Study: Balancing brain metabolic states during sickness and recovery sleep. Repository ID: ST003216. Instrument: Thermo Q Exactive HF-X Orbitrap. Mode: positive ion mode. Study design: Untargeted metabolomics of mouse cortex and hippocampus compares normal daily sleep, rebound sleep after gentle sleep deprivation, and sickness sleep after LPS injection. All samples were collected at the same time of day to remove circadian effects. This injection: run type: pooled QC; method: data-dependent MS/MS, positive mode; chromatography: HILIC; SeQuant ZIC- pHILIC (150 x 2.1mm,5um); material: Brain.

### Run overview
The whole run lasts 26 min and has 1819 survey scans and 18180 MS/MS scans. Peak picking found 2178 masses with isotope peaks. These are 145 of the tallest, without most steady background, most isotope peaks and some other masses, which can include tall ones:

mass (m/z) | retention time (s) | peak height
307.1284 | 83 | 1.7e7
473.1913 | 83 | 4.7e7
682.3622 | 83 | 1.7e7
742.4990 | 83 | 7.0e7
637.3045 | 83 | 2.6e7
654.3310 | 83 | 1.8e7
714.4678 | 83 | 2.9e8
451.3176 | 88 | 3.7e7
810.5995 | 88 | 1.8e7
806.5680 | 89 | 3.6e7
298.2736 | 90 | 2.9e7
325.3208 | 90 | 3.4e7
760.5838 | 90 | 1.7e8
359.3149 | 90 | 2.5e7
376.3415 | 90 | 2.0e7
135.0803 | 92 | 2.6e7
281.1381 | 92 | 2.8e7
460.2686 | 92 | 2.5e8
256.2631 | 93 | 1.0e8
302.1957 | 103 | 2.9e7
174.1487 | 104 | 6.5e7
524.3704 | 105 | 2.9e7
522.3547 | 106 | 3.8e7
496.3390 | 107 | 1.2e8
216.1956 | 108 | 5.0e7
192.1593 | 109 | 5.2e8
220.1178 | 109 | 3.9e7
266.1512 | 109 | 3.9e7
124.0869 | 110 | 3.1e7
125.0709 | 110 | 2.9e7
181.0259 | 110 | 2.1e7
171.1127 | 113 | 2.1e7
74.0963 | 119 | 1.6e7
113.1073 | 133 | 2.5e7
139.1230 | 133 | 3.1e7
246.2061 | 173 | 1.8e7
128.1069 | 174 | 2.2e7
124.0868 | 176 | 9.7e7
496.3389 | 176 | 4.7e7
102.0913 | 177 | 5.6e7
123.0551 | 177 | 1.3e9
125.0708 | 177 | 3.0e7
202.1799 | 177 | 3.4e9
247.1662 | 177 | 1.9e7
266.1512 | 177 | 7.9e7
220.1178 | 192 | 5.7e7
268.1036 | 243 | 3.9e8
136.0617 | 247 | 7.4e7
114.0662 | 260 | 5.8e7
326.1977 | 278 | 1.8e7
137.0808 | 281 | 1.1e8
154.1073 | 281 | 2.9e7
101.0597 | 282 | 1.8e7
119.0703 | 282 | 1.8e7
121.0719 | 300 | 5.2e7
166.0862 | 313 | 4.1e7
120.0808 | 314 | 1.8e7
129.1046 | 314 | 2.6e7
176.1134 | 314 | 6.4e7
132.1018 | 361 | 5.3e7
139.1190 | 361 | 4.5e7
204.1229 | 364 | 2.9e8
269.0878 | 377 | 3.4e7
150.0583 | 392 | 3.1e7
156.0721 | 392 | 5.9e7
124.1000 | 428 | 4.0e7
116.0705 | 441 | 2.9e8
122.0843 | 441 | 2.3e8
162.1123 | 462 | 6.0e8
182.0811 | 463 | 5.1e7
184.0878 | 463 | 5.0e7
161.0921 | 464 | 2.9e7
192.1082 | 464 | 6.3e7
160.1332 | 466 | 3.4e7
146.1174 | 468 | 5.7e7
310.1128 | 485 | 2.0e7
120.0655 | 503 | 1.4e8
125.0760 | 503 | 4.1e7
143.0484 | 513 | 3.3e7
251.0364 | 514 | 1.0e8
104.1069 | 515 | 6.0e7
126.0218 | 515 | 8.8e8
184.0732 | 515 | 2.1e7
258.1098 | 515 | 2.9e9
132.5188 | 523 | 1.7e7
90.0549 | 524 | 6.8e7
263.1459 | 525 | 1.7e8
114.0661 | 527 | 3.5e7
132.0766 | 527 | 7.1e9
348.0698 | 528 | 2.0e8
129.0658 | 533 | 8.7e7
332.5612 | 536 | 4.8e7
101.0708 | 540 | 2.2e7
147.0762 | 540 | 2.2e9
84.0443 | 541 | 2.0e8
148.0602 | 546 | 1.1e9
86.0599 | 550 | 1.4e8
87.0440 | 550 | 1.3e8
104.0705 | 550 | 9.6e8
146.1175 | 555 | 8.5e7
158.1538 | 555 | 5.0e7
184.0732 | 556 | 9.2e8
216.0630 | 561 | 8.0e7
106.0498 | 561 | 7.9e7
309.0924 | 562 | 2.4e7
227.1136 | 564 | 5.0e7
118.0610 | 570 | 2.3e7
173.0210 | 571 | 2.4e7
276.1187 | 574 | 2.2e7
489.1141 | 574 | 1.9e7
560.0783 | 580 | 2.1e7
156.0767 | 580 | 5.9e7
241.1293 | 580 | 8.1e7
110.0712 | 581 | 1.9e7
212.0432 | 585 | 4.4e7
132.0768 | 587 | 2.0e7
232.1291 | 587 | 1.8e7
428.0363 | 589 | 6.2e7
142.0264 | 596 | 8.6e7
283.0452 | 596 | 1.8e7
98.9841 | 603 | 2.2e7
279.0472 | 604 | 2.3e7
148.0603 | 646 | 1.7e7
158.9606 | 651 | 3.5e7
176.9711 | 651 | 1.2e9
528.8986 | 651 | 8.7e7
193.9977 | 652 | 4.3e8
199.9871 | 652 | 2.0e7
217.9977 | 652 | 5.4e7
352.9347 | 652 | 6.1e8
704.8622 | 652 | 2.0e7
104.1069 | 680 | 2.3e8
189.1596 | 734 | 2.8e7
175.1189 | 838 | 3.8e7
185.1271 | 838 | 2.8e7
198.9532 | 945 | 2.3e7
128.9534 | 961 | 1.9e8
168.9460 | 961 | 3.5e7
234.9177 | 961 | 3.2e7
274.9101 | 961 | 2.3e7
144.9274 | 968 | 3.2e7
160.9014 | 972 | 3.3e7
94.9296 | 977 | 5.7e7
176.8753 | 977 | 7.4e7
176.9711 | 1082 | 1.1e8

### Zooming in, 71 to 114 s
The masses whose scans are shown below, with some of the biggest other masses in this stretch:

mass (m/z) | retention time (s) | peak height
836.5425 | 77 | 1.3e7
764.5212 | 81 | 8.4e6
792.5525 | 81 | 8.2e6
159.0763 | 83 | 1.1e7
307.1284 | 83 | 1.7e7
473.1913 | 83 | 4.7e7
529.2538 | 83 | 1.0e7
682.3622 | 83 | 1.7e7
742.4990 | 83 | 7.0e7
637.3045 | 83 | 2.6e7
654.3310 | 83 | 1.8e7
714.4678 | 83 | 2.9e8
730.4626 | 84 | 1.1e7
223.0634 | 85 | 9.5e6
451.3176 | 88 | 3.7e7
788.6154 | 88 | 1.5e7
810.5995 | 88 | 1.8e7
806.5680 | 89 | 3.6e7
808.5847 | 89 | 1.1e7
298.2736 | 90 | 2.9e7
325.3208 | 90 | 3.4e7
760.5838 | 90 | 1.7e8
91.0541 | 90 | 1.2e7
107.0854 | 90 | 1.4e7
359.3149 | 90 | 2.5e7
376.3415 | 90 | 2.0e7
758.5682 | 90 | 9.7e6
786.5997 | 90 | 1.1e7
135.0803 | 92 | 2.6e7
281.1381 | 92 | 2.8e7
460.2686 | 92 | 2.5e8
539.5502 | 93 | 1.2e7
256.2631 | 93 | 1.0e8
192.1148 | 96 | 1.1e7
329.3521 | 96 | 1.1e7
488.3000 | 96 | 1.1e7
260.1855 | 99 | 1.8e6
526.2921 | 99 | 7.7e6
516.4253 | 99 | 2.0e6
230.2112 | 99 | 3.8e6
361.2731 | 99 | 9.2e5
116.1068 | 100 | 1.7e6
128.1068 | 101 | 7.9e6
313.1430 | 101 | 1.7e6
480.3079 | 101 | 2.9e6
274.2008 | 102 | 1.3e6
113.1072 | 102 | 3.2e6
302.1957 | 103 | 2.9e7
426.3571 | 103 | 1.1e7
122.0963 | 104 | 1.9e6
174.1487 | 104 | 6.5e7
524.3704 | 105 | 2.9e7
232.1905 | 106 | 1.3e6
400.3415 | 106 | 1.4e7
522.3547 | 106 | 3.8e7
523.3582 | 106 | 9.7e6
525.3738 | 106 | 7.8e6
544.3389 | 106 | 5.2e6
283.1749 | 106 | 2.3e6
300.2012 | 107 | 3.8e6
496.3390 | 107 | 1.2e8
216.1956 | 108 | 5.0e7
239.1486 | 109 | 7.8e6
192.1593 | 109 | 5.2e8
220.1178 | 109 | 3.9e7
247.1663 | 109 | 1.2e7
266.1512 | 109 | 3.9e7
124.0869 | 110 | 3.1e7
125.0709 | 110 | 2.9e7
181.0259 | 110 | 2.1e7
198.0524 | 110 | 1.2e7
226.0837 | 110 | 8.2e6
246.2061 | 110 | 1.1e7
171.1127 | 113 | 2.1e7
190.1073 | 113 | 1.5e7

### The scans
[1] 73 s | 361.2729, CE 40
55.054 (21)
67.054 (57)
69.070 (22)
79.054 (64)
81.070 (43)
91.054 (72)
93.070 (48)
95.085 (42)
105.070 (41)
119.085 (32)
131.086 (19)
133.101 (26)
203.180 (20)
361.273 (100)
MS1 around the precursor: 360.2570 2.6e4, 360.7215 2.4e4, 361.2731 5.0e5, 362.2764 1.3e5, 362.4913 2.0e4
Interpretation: The ion is C23H37O3+.
Peaks: m/z 55.054 C4H7+; m/z 67.054 C5H7+; m/z 69.070 C5H9+; m/z 79.054 C6H7+; m/z 81.070 C6H9+; m/z 91.054 C7H7+; m/z 93.070 C7H9+; m/z 95.085 C7H11+; m/z 105.070 C8H9+; m/z 119.085 C9H11+; m/z 131.086 C10H11+; m/z 133.101 C10H13+; m/z 203.180 C15H23+; m/z 361.273 precursor

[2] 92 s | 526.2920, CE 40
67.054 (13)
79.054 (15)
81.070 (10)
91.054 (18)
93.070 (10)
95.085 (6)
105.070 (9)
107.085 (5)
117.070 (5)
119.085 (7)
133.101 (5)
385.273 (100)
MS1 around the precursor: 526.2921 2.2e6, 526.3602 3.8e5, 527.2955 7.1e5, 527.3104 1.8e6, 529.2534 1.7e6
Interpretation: Lipid: LPE 22:6 (C27H44NO7P, [M+H]+).
Peaks: m/z 67.054 C5H7+; m/z 79.054 C6H7+; m/z 81.070 C6H9+; m/z 91.054 C7H7+; m/z 93.070 C7H9+; m/z 95.085 C7H11+; m/z 105.070 C8H9+; m/z 107.085 C8H11+; m/z 117.070 C9H9+; m/z 119.085 C9H11+; m/z 133.101 C10H13+; m/z 385.273 C25H37O3+

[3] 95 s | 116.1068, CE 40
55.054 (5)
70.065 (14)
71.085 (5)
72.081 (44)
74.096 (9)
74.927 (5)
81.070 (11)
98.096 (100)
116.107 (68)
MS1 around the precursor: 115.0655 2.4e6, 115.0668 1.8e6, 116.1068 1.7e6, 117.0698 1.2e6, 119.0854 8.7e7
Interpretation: The ion is C6H14NO+. Possibly formed in the source.
Peaks: m/z 55.054 C4H7+; m/z 70.065 C4H8N+; m/z 71.085 C5H11+; m/z 72.081 C4H10N+; m/z 74.096 C4H12N+; m/z 81.070 C6H9+; m/z 98.096 C6H12N+; m/z 116.107 precursor

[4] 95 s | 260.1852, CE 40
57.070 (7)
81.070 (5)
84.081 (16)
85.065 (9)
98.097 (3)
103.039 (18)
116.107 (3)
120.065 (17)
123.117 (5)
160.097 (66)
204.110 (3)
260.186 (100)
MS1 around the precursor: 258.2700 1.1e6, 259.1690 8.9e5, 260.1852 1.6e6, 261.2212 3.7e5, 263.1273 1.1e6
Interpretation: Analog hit: 4-Hydroxy-1-(2-hydroxyethyl)-2,2,6,6-tetramethylpiperidine | CC1(C)CC(O)CC(C)(C)N1CCO | [M+H]+ | delta +58.0055 | +C2H2O2. (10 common, 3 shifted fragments) Likely C13H25NO4, observed as [M+H]+. The link is tentative.
Peaks: m/z 57.070 C4H9+; m/z 81.070 C6H9+; m/z 84.081 C5H10N+; m/z 85.065 C5H9O+; m/z 103.039 C4H7O3+; m/z 120.065 C4H10NO3+; m/z 123.117 C9H15+; m/z 160.097 C7H14NO3+; m/z 260.186 precursor

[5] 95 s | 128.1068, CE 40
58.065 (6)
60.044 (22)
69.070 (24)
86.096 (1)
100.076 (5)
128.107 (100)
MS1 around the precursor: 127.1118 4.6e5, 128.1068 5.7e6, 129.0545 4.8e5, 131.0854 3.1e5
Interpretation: The ion is C7H14NO+.
Peaks: m/z 58.065 C3H8N+; m/z 60.044 C2H6NO+; m/z 69.070 C5H9+; m/z 86.096 C5H12N+; m/z 100.076 C5H10NO+; m/z 128.107 precursor

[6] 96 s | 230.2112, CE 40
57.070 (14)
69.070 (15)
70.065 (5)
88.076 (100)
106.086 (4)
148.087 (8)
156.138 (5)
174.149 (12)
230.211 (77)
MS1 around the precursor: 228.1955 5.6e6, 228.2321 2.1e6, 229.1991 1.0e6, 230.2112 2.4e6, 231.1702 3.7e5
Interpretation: Ion C13H28NO2+, likely [M+H]+ of C13H27NO2; structure open.
Peaks: m/z 57.070 C4H9+; m/z 69.070 C5H9+; m/z 70.065 C4H8N+; m/z 88.076 C4H10NO+; m/z 106.086 C4H12NO2+; m/z 156.138 C9H18NO+; m/z 174.149 C9H20NO2+; m/z 230.211 precursor

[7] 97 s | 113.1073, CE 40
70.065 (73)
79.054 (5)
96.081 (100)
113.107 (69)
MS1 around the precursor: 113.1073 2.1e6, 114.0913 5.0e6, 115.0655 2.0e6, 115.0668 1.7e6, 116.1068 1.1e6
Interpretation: The ion is C6H13N2+.
Peaks: m/z 70.065 C4H8N+; m/z 96.081 C6H10N+; m/z 113.107 precursor

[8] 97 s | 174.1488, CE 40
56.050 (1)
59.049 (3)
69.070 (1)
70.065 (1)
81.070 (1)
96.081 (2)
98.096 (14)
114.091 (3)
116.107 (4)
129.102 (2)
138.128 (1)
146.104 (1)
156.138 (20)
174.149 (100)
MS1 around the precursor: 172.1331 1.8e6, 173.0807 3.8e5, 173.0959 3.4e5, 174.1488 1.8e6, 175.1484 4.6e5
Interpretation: The ion is C9H20NO2+.
Peaks: m/z 56.050 C3H6N+; m/z 59.049 C3H7O+; m/z 69.070 C5H9+; m/z 70.065 C4H8N+; m/z 81.070 C6H9+; m/z 96.081 C6H10N+; m/z 98.096 C6H12N+; m/z 114.091 C6H12NO+; m/z 116.107 C6H14NO+; m/z 138.128 C9H16N+; m/z 156.138 C9H18NO+; m/z 174.149 precursor

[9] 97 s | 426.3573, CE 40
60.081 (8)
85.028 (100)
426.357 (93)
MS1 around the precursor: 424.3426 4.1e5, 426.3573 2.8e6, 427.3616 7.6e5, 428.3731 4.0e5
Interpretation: The ion is C25H48NO4+. Likely class: Fatty Acyls.
Peaks: m/z 60.081 C3H10N+; m/z 85.028 C4H5O2+; m/z 426.357 precursor

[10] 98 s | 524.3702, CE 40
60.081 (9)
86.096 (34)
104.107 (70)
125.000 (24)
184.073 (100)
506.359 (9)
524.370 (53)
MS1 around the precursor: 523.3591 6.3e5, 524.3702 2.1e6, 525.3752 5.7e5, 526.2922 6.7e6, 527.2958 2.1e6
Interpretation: Fragments are those of a lysophosphatidylcholine. Mass fits LPC 18:0, C26H54NO7P, as [M+H]+.
Peaks: m/z 60.081 C3H10N+; m/z 86.096 C5H12N+; m/z 104.107 C5H14NO+; m/z 125.000 C2H6O4P+; m/z 184.073 C5H15NO4P+; m/z 506.359 C26H53NO6P+; m/z 524.370 precursor

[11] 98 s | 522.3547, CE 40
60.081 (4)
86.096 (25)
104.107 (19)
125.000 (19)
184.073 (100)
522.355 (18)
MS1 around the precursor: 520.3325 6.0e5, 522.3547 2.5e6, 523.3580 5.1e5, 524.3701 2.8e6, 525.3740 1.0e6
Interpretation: Fragments are those of a lysophosphatidylcholine. Mass fits LPC 18:1, C26H52NO7P, as [M+H]+.
Peaks: m/z 60.081 C3H10N+; m/z 86.096 C5H12N+; m/z 104.107 C5H14NO+; m/z 125.000 C2H6O4P+; m/z 184.073 C5H15NO4P+; m/z 522.355 precursor

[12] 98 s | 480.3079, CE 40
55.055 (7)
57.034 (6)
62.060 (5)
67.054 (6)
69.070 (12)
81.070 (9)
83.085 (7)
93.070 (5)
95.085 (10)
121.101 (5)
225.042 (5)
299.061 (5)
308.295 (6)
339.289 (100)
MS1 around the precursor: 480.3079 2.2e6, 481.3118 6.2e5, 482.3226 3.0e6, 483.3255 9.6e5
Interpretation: Fragments are those of a lysophosphatidylethanolamine. Mass fits LPE 18:1, C23H46NO7P, as [M+H]+.
Peaks: m/z 55.055 C4H7+; m/z 57.034 C3H5O+; m/z 62.060 C2H8NO+; m/z 67.054 C5H7+; m/z 69.070 C5H9+; m/z 81.070 C6H9+; m/z 83.085 C6H11+; m/z 93.070 C7H9+; m/z 95.085 C7H11+; m/z 121.101 C9H13+; m/z 308.295 C20H38NO+; m/z 339.289 C21H39O3+

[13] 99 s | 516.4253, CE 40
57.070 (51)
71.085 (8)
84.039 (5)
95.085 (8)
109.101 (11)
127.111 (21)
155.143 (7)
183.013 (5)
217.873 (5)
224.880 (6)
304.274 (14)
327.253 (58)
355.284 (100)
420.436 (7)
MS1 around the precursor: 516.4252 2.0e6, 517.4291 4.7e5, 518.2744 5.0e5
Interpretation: Ion C29H58NO6+, likely [M+NH4]+ of C29H54O6; structure open.
Peaks: m/z 57.070 C4H9+; m/z 71.085 C5H11+; m/z 95.085 C7H11+; m/z 109.101 C8H13+; m/z 127.111 C8H15O+; m/z 155.143 C10H19O+; m/z 327.253 C19H35O4+; m/z 355.284 C21H39O4+

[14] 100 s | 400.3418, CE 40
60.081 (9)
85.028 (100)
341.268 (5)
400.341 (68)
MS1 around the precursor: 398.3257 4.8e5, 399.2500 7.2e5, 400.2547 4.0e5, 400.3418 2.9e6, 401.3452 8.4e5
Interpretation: The ion is C23H46NO4+. Likely class: Fatty Acyls.
Peaks: m/z 60.081 C3H10N+; m/z 85.028 C4H5O2+; m/z 341.268 C20H37O4+; m/z 400.341 precursor

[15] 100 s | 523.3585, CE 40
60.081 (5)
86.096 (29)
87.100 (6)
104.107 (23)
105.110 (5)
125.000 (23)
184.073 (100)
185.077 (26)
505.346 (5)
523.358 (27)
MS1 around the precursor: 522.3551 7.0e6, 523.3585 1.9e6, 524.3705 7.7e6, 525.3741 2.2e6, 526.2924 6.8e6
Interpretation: The ion is C26H53NO7P+. Likely class: Glycerophospholipids. The selected precursor is its M+1 isotope peak.

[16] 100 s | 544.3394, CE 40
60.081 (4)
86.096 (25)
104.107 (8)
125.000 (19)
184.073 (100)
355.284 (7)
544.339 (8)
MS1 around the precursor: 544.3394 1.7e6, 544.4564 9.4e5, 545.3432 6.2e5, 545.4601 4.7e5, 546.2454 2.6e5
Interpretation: Tentative composition C26H52NNaO7P+. Likely class: Glycerophospholipids. Another ion of the same compound would help confirm this.
Peaks: m/z 60.081 C3H10N+; m/z 86.096 C5H12N+; m/z 104.107 C5H14NO+; m/z 355.284 C21H39O4+; m/z 544.339 precursor

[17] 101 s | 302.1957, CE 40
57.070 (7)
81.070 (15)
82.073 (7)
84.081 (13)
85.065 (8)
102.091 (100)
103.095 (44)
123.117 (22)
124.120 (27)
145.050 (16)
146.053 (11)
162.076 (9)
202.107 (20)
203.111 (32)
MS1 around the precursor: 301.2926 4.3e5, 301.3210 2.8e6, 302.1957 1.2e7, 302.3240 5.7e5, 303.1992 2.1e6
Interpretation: [M+H]+ of C15H27NO5; best candidate, uncertain: CC1(C)CC(OC(=O)CCC(=O)O)CC(C)(C)N1CCO.
Possible structures for C15H27NO5 [M+H]+ (probability): CC1(C)CC(OC(=O)CCC(=O)O)CC(C)(C)N1CCO 61%; CCON1C(C)(C)CC(OC(=O)CCC(=O)O)CC1(C)C 5%; none of these 34%
Peaks: m/z 57.070 C4H9+; m/z 81.070 C6H9+; m/z 84.081 C5H10N+; m/z 85.065 C5H9O+; m/z 102.091 C5H12NO+; m/z 123.117 C9H15+; m/z 145.050 C6H9O4+; m/z 162.076 C6H12NO4+; m/z 202.107 C9H16NO4+

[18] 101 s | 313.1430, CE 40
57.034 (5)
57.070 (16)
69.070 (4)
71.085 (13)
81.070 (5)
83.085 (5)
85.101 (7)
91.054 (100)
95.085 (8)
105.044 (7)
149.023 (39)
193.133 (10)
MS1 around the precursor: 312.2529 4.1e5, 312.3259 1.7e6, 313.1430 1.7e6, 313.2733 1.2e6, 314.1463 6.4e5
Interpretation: [M+H]+ of C19H20O4; probably Benzyl butyl phthalate, CCCCOC(=O)c1ccccc1C(=O)OCc1ccccc1 or a near isomer.
Peaks: m/z 57.034 C3H5O+; m/z 57.070 C4H9+; m/z 69.070 C5H9+; m/z 71.085 C5H11+; m/z 81.070 C6H9+; m/z 83.085 C6H11+; m/z 85.101 C6H13+; m/z 91.054 C7H7+; m/z 95.085 C7H11+; m/z 149.023 C8H5O3+

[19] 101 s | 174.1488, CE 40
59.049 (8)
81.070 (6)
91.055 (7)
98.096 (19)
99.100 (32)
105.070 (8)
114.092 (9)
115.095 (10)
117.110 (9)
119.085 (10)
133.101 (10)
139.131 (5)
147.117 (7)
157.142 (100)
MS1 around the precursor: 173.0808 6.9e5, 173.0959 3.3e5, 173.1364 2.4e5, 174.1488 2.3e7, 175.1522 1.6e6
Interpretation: Ion C9H20NO2+, likely [M+H]+ of C9H19NO2; structure open. Some main peaks are unassigned, so the spectrum may be mixed.

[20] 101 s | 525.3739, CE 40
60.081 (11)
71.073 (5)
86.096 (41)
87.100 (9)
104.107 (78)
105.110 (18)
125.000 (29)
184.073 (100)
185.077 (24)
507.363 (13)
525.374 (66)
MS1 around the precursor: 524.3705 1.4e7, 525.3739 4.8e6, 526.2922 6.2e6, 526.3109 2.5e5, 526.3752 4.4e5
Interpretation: The ion is C26H55NO7P+. Likely class: Glycerophospholipids. The selected precursor is its M+1 isotope peak.

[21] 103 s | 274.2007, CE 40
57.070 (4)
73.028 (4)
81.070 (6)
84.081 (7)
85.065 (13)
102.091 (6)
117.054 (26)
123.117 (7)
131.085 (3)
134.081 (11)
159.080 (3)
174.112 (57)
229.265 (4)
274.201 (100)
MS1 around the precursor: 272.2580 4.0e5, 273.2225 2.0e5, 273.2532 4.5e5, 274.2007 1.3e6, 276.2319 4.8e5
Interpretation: Formula candidates: C14H28NO4+, score 0.60. If C14H28NO4+: peaks explained: 174.112 C8H16NO3+, 134.081 C5H12NO3+, 131.085 C10H11+, 123.117 C9H15+, 117.054 C5H9O3+, 102.091 C5H12NO+, 85.065 C5H9O+, 84.081 C5H10N+, 81.070 C6H9+, 73.028 C3H5O2+, 57.070 C4H9+. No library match.

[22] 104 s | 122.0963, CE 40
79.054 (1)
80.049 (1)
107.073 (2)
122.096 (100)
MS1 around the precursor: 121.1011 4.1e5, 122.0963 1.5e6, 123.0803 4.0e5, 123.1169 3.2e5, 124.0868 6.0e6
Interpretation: Ion C8H12N+, likely [M+H]+ of C8H11N; structure open.
Possible structures for C8H11N [M+H]+ (probability): 2,4,6-Trimethylpyridine, Cc1cc(C)nc(C)c1 37%; 3,5-Xylidine, Cc1cc(C)cc(N)c1 12%; 2,4-Dimethylaniline, Cc1ccc(N)c(C)c1 11%; none of these 40%
Peaks: m/z 79.054 C6H7+; m/z 80.049 C5H6N+; m/z 107.073 C7H9N+•; m/z 122.096 precursor

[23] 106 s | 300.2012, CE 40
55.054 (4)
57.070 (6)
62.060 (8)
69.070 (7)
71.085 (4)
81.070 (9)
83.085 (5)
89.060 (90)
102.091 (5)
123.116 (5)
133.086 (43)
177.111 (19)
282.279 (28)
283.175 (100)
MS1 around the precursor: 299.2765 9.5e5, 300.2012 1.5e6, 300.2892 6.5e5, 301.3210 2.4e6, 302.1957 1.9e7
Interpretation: [M+NH4]+ of C12H26O7, probably Hexaethylene glycol, OCCOCCOCCOCCOCCOCCO.
Possible structures for C12H26O7 [M+NH4]+ (probability): Hexaethylene glycol, OCCOCCOCCOCCOCCOCCO 72%; none of these 28%
Peaks: m/z 55.054 C4H7+; m/z 57.070 C4H9+; m/z 69.070 C5H9+; m/z 71.085 C5H11+; m/z 81.070 C6H9+; m/z 83.085 C6H11+; m/z 89.060 C4H9O2+ (piece *CCOCCO); m/z 123.116 C9H15+; m/z 133.086 C6H13O3+ (piece *CCOCCOCCO); m/z 283.175 C12H27O7+

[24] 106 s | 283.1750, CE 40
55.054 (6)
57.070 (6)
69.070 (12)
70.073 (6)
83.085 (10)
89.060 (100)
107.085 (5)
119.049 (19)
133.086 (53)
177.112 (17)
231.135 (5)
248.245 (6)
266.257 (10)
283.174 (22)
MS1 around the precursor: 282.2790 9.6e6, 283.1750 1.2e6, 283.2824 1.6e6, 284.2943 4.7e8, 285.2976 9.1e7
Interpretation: Elutes with scan 23, and the two masses fit one molecule, C12H26O7, as [M+NH4]+ there and [M+H]+ here. Formula C12H26O7, ion [M+H]+. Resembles Hexaethylene glycol (C(COCCOCCOCCOCCO)OCCO) but not peak for peak; possibly an isomer.
Peaks: m/z 89.060 C4H9O2+; m/z 133.086 C6H13O3+; m/z 177.112 C8H17O4+; m/z 283.174 precursor

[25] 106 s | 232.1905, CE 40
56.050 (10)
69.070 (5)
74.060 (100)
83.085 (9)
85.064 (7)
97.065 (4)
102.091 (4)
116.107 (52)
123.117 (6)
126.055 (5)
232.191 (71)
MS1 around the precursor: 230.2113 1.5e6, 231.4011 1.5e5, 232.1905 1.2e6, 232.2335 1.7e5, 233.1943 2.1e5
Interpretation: The ion is C12H26NO3+.
Peaks: m/z 56.050 C3H6N+; m/z 69.070 C5H9+; m/z 74.060 C3H8NO+; m/z 83.085 C6H11+; m/z 85.064 C5H9O+; m/z 97.065 C6H9O+; m/z 102.091 C5H12NO+; m/z 116.107 C6H14NO+; m/z 123.117 C9H15+; m/z 232.191 precursor

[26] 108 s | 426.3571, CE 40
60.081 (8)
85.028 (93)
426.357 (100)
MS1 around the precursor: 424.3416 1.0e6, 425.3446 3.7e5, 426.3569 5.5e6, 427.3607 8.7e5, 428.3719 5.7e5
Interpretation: The ion is C25H48NO4+.
Peaks: m/z 60.081 C3H10N+; m/z 85.028 C4H5O2+; m/z 426.357 precursor

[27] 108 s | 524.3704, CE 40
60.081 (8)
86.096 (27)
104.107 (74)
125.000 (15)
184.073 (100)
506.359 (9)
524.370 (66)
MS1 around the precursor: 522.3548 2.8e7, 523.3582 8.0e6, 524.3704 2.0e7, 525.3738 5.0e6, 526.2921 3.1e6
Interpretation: [M+H]+ of LPC 18:0, C26H54NO7P (rule-based lipid annotation).
Peaks: m/z 60.081 C3H10N+; m/z 86.096 C5H12N+; m/z 104.107 C5H14NO+; m/z 125.000 C2H6O4P+; m/z 184.073 C5H15NO4P+; m/z 506.359 C26H53NO6P+; m/z 524.370 precursor

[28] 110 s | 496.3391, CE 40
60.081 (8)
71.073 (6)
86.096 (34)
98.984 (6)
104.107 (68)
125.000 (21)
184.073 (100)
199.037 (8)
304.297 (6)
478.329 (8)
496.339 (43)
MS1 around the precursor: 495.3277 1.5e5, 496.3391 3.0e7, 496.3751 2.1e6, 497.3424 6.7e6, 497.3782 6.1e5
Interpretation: Lipid: LPC 16:0 (C24H50NO7P, [M+H]+).
Peaks: m/z 60.081 C3H10N+; m/z 86.096 C5H12N+; m/z 98.984 H4O4P+; m/z 104.107 C5H14NO+; m/z 125.000 C2H6O4P+; m/z 184.073 C5H15NO4P+; m/z 199.037 C5H12O6P+; m/z 478.329 C24H49NO6P+; m/z 496.339 precursor

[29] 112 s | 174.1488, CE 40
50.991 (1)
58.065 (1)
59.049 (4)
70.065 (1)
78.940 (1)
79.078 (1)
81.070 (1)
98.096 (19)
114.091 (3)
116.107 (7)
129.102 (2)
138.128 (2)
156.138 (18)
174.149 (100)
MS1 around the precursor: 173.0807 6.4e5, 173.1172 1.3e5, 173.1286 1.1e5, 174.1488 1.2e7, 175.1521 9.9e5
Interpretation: The ion is C9H20NO2+.
Peaks: m/z 58.065 C3H8N+; m/z 59.049 C3H7O+; m/z 70.065 C4H8N+; m/z 81.070 C6H9+; m/z 98.096 C6H12N+; m/z 114.091 C6H12NO+; m/z 116.107 C6H14NO+; m/z 138.128 C9H16N+; m/z 156.138 C9H18NO+; m/z 174.149 precursor

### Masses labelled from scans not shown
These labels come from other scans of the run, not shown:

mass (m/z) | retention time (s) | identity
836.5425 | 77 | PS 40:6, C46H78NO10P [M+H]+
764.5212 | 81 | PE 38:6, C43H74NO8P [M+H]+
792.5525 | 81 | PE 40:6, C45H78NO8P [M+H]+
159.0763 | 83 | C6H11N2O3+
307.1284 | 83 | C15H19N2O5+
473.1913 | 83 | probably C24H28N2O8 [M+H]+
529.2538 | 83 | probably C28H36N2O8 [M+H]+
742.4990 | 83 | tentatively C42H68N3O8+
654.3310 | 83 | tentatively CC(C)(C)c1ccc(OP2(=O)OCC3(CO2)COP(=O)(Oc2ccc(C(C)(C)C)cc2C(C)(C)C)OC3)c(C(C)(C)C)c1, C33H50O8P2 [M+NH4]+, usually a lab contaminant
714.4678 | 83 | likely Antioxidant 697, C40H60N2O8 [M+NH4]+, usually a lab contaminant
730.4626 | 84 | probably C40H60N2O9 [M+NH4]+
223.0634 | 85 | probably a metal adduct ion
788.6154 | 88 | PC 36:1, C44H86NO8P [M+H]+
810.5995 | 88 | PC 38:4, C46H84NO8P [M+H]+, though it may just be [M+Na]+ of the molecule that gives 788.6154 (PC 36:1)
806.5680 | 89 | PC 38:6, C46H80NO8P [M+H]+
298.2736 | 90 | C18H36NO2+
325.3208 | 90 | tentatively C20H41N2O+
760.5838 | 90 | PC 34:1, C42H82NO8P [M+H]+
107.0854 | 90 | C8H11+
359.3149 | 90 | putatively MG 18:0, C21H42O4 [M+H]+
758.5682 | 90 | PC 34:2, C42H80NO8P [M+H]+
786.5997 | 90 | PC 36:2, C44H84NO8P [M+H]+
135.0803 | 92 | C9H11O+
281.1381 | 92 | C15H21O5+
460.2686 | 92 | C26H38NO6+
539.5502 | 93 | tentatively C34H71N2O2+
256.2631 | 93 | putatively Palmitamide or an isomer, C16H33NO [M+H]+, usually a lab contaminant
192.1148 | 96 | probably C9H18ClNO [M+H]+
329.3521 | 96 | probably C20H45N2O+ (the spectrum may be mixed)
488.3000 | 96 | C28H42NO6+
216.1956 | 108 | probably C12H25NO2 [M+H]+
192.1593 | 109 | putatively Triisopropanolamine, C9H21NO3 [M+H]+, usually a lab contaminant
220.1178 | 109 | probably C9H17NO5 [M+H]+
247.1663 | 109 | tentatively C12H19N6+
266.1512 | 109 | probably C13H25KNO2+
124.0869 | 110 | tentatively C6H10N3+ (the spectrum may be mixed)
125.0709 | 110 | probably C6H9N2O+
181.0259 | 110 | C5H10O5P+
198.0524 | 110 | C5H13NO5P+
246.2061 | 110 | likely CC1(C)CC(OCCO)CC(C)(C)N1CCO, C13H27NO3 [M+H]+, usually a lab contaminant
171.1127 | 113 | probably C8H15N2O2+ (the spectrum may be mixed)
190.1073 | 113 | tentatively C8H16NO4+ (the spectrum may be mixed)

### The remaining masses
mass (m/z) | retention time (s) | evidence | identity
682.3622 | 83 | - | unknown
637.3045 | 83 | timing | probably [M+H]+ of the molecule that gives 654.3310 (C33H50O8P2), usually a lab contaminant
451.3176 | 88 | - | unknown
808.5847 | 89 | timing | probably [M+Na]+ of the molecule that gives 786.5997 (PC 36:2)
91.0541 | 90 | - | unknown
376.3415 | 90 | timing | probably [M+NH4]+ of the molecule that gives 359.3149 (putatively MG 18:0)
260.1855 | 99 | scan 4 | probably C13H25NO4 [M+H]+
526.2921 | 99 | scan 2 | LPE 22:6, C27H44NO7P [M+H]+
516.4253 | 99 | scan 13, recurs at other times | probably C29H54O6 [M+NH4]+ (perhaps background, or a peak's tail)
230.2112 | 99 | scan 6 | probably C13H27NO2 [M+H]+
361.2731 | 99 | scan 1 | C23H37O3+
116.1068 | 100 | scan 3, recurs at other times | C6H14NO+ (perhaps background, or a peak's tail)
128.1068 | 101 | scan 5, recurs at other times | C7H14NO+ (perhaps background, or a peak's tail)
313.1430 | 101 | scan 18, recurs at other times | likely Benzyl butyl phthalate or an isomer, C19H20O4 [M+H]+, usually a lab contaminant (perhaps background, or a peak's tail)
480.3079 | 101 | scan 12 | LPE 18:1, C23H46NO7P [M+H]+
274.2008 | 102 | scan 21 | unknown
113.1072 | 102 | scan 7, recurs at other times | C6H13N2+ (perhaps background, or a peak's tail)
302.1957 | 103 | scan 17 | tentatively CC1(C)CC(OC(=O)CCC(=O)O)CC(C)(C)N1CCO, C15H27NO5 [M+H]+, usually a lab contaminant
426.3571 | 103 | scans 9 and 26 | C25H48NO4+
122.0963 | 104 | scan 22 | probably C8H11N [M+H]+
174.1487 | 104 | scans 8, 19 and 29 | probably C9H19NO2 [M+H]+ (the spectrum may be mixed)
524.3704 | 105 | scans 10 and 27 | LPC 18:0, C26H54NO7P [M+H]+
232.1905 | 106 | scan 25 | C12H26NO3+
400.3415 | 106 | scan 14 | C23H46NO4+
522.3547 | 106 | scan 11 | LPC 18:1, C26H52NO7P [M+H]+
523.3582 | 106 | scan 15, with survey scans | probably an isotope peak of 522.3547
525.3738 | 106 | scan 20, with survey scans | probably an isotope peak of 524.3704
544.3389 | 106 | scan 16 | tentatively C26H52NNaO7P+
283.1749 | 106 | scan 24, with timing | probably [M+H]+ of the molecule that gives 300.2012 (likely Hexaethylene glycol), usually a lab contaminant
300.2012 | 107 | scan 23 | likely Hexaethylene glycol, C12H26O7 [M+NH4]+, usually a lab contaminant
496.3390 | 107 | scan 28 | LPC 16:0, C24H50NO7P [M+H]+
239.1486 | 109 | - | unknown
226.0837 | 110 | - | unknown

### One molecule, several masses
- At 83 s, 2 masses probably come from one molecule, tentatively CC(C)(C)c1ccc(OP2(=O)OCC3(CO2)COP(=O)(Oc2ccc(C(C)(C)C)cc2C(C)(C)C)OC3)c(C(C)(C)C)c1 (C33H50O8P2), usually a lab contaminant: 654.3310 [M+NH4]+ and 637.3045 [M+H]+.
- At 90 s, 2 masses probably come from one molecule, putatively MG 18:0 (C21H42O4): 359.3149 [M+H]+ and 376.3415 [M+NH4]+.
- At 90 s, 2 masses probably come from one molecule, PC 36:2 (C44H84NO8P): 786.5997 [M+H]+ and 808.5847 [M+Na]+.
- At 107 s, 2 masses probably come from one molecule, likely Hexaethylene glycol (C12H26O7), usually a lab contaminant: 300.2012 [M+NH4]+ and 283.1749 [M+H]+.